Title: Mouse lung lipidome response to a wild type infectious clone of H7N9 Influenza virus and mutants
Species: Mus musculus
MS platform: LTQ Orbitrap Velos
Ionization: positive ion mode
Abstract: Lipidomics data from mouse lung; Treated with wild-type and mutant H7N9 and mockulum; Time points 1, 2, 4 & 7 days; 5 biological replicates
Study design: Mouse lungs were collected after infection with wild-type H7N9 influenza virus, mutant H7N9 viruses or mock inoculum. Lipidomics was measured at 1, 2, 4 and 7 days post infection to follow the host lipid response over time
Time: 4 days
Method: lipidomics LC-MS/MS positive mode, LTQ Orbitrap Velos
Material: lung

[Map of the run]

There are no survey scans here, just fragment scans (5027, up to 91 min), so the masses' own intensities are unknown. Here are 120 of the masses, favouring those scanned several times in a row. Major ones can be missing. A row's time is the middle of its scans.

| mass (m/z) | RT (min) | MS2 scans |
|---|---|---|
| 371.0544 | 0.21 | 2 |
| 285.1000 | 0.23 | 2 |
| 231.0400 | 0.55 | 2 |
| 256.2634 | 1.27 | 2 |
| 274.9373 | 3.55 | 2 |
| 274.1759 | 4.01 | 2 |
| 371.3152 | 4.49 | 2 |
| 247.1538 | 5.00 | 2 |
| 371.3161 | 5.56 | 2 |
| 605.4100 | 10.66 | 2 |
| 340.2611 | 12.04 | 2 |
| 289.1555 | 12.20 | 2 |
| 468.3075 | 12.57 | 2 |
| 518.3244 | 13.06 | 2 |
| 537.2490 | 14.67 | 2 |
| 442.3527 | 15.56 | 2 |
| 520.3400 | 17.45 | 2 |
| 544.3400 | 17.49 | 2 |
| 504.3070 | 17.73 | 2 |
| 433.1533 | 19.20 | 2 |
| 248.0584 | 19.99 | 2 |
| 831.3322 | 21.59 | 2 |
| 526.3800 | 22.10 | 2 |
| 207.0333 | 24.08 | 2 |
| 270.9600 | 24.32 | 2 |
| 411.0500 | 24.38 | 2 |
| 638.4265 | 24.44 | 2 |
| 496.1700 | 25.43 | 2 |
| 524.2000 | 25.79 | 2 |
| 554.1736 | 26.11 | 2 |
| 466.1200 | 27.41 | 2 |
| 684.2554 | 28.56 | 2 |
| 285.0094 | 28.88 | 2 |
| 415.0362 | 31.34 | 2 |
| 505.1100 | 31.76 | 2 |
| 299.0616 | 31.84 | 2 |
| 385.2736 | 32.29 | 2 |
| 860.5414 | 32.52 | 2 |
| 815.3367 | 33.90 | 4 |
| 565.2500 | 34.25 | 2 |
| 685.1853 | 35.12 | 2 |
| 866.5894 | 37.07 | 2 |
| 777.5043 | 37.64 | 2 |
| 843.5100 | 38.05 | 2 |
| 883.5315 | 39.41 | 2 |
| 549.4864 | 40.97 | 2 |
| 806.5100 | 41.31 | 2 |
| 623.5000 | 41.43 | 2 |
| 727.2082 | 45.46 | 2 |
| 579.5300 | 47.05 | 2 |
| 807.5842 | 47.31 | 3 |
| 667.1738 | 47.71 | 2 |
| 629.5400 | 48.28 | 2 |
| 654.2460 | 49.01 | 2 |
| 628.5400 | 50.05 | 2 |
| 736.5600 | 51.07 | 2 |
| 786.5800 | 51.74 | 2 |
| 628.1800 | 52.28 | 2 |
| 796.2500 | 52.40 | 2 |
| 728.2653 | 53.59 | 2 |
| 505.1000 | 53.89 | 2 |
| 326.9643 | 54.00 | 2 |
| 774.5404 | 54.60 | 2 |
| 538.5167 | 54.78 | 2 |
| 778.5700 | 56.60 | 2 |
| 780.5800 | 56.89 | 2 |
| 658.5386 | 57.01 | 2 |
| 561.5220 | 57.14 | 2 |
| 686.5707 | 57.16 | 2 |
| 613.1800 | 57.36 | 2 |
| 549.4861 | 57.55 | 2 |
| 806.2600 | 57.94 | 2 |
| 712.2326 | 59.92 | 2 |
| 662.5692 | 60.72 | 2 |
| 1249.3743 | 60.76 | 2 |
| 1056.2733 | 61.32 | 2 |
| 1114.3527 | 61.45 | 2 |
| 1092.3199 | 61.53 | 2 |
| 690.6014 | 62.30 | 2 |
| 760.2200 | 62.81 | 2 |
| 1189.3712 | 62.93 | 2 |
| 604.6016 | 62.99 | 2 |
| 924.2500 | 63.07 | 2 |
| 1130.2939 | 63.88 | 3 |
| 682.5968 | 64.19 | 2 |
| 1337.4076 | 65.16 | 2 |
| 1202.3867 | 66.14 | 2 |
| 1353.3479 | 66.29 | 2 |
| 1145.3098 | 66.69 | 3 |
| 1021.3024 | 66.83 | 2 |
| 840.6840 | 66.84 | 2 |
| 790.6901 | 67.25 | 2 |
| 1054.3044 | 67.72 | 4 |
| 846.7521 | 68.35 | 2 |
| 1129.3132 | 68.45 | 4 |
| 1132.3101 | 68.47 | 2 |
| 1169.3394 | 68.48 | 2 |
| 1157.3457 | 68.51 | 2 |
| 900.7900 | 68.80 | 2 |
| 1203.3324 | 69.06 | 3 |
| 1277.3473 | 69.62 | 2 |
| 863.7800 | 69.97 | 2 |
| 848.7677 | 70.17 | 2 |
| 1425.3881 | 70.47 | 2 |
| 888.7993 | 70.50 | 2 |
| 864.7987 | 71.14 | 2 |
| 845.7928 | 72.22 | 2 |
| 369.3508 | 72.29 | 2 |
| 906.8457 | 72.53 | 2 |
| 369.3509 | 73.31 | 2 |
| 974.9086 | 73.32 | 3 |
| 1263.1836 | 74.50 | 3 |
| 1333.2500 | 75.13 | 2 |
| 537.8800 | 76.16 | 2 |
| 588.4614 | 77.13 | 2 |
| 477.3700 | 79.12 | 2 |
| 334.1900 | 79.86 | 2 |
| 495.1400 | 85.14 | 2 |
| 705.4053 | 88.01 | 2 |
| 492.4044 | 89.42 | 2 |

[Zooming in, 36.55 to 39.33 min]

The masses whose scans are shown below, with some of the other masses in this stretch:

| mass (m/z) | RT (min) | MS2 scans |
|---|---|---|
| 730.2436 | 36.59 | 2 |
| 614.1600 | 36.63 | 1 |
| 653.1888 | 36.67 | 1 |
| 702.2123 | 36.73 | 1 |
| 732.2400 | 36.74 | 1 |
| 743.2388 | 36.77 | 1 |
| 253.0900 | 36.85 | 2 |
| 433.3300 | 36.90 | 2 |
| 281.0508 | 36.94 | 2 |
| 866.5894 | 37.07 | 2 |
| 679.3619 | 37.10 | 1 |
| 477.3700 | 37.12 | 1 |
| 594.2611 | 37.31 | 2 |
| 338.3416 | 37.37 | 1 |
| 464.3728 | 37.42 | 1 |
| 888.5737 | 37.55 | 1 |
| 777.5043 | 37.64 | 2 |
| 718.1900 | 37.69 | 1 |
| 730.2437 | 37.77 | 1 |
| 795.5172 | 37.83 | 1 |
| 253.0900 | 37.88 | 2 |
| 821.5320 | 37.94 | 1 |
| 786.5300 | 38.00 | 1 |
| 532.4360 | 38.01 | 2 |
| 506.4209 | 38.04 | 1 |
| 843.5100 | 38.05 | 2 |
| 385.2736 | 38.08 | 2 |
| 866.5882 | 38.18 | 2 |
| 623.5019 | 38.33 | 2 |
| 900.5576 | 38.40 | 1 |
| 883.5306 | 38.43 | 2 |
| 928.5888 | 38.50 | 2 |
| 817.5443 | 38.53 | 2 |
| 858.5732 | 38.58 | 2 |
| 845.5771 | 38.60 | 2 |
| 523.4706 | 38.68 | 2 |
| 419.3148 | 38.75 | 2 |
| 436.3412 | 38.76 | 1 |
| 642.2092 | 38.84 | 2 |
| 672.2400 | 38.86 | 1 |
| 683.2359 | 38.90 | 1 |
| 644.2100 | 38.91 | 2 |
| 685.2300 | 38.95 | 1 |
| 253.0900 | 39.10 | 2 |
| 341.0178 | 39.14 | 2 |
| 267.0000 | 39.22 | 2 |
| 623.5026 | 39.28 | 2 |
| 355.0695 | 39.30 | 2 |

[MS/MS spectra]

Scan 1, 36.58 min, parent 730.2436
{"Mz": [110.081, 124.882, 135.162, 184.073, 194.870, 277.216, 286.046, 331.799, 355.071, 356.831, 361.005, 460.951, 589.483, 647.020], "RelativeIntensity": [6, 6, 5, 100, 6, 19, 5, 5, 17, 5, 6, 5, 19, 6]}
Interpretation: Formula candidates: C34H40N3O15+, score 0.10.

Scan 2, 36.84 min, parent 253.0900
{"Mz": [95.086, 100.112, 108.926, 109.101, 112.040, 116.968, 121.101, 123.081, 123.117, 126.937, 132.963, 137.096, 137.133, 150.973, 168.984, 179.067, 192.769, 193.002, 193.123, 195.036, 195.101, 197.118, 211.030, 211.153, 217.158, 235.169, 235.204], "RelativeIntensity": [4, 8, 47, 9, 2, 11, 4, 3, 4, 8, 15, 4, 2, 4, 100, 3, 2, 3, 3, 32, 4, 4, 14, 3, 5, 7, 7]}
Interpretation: Fragments with one fitting formula: 109.101 C8H13+.

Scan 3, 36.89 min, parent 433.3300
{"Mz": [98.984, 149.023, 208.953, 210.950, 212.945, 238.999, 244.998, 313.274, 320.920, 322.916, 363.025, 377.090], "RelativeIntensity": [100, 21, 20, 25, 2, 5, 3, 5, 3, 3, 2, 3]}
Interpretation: Tentative composition C27H45O4+. Much of the strong signal is not assigned to this ion.

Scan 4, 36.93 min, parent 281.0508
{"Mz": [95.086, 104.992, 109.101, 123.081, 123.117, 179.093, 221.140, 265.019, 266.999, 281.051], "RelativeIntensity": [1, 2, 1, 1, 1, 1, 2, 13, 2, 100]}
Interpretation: Unknown.

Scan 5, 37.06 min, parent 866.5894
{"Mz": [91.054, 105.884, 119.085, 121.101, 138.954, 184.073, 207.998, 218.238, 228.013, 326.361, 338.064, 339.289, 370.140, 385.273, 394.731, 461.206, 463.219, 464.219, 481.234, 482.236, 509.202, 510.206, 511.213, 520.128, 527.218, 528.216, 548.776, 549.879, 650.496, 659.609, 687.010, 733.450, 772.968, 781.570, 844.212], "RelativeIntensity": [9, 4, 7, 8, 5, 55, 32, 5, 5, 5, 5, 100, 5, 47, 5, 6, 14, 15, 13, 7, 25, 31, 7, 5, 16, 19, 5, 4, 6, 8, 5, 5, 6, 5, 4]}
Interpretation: A weak lead: PS 42:5, C48H84NO10P, [M+H]+.
Annotated peaks:
- 91.054: C7H7+
- 119.085: C9H11+
- 121.101: C9H13+
- 184.073: C5H15NO4P+
- 228.013: C8H6NO7+
- 338.064: C11H17NO9P+
- 339.289: C21H39O3+
- 370.140: C17H25NO6P+
- 464.219: C24H35NO6P+
- 481.234: C25H38O7P+

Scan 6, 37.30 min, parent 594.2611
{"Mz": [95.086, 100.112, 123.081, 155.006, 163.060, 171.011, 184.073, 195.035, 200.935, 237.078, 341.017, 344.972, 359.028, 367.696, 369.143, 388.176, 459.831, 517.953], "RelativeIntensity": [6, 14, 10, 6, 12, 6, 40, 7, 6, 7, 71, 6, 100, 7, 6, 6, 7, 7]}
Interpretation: Reads as siloxane background ion.

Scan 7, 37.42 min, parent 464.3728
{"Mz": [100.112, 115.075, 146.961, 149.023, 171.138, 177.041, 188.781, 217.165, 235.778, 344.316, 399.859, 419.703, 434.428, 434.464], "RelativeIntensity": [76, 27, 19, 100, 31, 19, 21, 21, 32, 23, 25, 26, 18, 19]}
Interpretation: Ion formula C28H50NO4+; adduct and structure open. Likely class: Benzene and substituted derivatives.
Annotated peaks:
- 115.075: C6H11O2+
- 149.023: C8H5O3+
- 171.138: C10H19O2+
- 344.316: C20H42NO3+

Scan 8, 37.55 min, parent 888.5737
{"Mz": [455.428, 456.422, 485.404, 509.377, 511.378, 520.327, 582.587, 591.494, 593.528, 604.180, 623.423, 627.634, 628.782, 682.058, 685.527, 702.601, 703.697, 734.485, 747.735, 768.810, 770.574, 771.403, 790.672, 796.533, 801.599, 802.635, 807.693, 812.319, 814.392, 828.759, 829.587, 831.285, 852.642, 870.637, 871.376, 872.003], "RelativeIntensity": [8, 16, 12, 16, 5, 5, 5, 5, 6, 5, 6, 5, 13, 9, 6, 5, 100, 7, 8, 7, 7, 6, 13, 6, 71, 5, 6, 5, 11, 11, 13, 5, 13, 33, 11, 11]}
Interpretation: Tentative composition C50H83NO10P+. A better scan would help confirm this. Much of the strong signal is not assigned to this ion.

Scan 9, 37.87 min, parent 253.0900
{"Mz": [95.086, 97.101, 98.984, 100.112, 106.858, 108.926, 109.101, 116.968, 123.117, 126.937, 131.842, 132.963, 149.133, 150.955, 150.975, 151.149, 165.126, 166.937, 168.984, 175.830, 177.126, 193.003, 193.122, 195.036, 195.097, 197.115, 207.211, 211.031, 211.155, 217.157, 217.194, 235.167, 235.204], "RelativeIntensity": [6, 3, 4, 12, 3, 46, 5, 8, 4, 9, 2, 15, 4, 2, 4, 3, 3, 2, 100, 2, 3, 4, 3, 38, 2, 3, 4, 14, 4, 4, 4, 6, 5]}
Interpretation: Fragments with one fitting formula: 109.101 C8H13+, 95.086 C7H11+.

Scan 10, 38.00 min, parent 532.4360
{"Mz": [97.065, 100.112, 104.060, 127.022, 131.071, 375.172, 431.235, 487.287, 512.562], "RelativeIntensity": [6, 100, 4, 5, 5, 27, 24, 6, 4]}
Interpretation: Tentative composition C33H58NO4+. A better scan would help confirm this.
Annotated peaks:
- 97.065: C6H9O+
- 100.112: C6H14N+
- 131.071: C6H11O3+

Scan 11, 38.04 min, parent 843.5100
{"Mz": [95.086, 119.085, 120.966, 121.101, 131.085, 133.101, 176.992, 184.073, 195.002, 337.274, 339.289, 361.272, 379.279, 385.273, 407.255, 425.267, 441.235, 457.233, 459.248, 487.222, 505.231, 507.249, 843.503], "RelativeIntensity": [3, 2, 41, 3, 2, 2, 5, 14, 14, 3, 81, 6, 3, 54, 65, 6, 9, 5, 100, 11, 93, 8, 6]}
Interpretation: Ion C46H77NaO10P+, likely [M+Na]+ of C46H77O10P; structure open.
Annotated peaks:
- 176.992: C3H7NaO5P+
- 195.002: C3H9NaO6P+
- 339.289: C21H39O3+
- 361.272: C21H38NaO3+
- 385.273: C25H37O3+
- 459.248: C21H41NaO7P+
- 487.222: C25H37NaO6P+
- 505.231: C25H39NaO7P+

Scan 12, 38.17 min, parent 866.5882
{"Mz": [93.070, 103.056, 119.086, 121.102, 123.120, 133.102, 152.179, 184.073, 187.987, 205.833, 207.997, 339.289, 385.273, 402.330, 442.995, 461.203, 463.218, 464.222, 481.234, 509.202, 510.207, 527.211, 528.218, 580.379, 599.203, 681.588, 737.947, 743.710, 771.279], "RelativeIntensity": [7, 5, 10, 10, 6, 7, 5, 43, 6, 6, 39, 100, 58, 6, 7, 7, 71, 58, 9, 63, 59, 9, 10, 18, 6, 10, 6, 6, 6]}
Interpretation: A weak lead: PS 42:5, C48H84NO10P, [M+H]+.
Annotated peaks:
- 93.070: C7H9+
- 119.086: C9H11+
- 121.102: C9H13+
- 133.102: C10H13+
- 184.073: C5H15NO4P+
- 339.289: C21H39O3+
- 481.234: C25H38O7P+

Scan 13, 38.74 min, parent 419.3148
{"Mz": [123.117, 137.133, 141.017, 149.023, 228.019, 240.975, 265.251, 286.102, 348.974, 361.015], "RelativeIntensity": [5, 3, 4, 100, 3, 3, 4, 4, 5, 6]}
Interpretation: Ion C26H43O4+, likely [M+H]+ of C26H42O4; structure open. Likely class: Benzene and substituted derivatives.
Candidates for C26H42O4 [M+H]+, with the chance of each:
- Diisononyl phthalate, CC(C)CCCCCCOC(=O)c1ccccc1C(=O)OCCCCCCC(C)C (0.25)
- Octyl decyl phthalate, CCCCCCCCCCOC(=O)c1ccccc1C(=O)OCCCCCCCC (0.06)
- 2-O-(5-methylhexyl) 1-O-undecyl benzene-1,2-dicarboxylate, CCCCCCCCCCCOC(=O)c1ccccc1C(=O)OCCCCC(C)C (0.04)
- 1-O-dodecyl 2-O-(4-methylpentyl) benzene-1,2-dicarboxylate, CCCCCCCCCCCCOC(=O)c1ccccc1C(=O)OCCCC(C)C (0.04)
- Dinonyl phthalate, CCCCCCCCCOC(=O)c1ccccc1C(=O)OCCCCCCCCC (0.04)
- other (0.57)
Annotated peaks:
- 123.117: C9H15+
- 149.023: C8H5O3+

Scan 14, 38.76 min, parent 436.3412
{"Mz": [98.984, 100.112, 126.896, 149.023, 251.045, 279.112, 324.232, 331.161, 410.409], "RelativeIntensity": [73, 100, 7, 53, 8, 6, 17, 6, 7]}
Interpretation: Tentative composition C26H46NO4+. This ion alone may not settle the call.
Annotated peaks:
- 149.023: C8H5O3+

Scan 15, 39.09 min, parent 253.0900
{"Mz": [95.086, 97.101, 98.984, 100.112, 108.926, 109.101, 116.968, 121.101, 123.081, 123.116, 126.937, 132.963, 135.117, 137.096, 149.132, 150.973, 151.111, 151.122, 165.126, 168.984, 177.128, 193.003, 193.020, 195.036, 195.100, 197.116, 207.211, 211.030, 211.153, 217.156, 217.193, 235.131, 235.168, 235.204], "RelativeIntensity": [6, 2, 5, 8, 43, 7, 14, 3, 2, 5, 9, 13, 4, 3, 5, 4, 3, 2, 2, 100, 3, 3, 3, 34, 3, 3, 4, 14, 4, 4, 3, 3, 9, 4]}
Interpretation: Fragments with one fitting formula: 123.116 C9H15+, 109.101 C8H13+, 95.086 C7H11+.

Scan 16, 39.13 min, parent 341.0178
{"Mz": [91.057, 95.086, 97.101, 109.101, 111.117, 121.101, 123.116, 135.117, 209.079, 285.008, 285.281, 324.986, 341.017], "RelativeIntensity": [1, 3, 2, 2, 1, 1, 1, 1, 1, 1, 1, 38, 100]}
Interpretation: Formula candidates: C10H15O9P2+, score 0.53; C12H15KO7P+, score 0.12. The first would be C10H14O9P2 as [M+H]+. If C10H15O9P2+: peaks explained: 324.986 C9H11O9P2+, 109.101 C8H13+, 97.101 C7H13+, 95.086 C7H11+.

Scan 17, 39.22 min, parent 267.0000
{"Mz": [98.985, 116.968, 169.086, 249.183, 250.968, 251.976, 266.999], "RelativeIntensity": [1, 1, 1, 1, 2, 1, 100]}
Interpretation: Reads as inorganic or metal-containing ion. A better scan would help confirm this.

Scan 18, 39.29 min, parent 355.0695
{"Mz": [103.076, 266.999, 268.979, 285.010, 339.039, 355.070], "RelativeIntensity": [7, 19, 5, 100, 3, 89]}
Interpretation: Reads as siloxane background ion.

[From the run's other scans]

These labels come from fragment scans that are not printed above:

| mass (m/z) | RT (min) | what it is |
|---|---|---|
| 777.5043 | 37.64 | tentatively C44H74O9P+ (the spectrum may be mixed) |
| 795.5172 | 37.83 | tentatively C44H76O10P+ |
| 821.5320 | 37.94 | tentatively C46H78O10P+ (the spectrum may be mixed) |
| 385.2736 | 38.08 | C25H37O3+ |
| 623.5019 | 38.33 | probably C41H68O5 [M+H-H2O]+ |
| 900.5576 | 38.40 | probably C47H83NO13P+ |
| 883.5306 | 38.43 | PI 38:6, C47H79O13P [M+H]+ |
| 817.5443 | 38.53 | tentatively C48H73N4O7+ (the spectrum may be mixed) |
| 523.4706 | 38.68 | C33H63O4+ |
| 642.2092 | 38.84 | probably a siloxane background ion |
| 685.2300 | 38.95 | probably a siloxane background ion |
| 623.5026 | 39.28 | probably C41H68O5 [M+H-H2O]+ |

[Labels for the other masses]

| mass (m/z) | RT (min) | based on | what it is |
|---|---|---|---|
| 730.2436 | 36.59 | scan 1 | unknown |
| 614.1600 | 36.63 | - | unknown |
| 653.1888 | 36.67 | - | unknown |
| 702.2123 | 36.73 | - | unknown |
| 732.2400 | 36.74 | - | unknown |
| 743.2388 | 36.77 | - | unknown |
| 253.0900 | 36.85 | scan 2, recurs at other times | unknown (perhaps background, or a peak's tail) |
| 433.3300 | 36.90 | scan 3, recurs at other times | tentatively C27H45O4+ (the spectrum may be mixed) (perhaps background, or a peak's tail) |
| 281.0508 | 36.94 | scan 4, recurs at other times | unknown (perhaps background, or a peak's tail) |
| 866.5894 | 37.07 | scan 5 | tentatively PS 42:5, C48H84NO10P [M+H]+ |
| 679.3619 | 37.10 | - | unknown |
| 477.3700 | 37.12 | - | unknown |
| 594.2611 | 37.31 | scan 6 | probably a siloxane background ion |
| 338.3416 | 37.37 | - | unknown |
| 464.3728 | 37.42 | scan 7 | C28H50NO4+ |
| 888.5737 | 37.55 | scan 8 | tentatively C50H83NO10P+ (the spectrum may be mixed) |
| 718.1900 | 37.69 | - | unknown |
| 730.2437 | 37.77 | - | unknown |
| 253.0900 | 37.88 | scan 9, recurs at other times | unknown (perhaps background, or a peak's tail) |
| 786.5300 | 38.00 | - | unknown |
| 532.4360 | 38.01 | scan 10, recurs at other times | tentatively C33H58NO4+ (perhaps background, or a peak's tail) |
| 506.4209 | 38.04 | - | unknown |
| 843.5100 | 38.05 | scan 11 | probably C46H77O10P [M+Na]+ |
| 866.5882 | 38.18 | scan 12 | tentatively PS 42:5, C48H84NO10P [M+H]+ |
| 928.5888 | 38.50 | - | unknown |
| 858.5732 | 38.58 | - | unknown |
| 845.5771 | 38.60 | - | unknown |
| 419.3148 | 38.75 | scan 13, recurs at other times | probably C26H42O4 [M+H]+ (perhaps background, or a peak's tail) |
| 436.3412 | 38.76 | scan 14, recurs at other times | tentatively C26H46NO4+ (perhaps background, or a peak's tail) |
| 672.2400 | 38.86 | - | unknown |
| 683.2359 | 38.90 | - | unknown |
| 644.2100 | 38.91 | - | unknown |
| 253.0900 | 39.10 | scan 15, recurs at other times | unknown (perhaps background, or a peak's tail) |
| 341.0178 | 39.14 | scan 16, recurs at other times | unknown (perhaps background, or a peak's tail) |
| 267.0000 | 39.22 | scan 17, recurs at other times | probably an inorganic or metal-containing ion (perhaps background, or a peak's tail) |
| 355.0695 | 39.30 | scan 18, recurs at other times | probably a siloxane background ion (perhaps background, or a peak's tail) |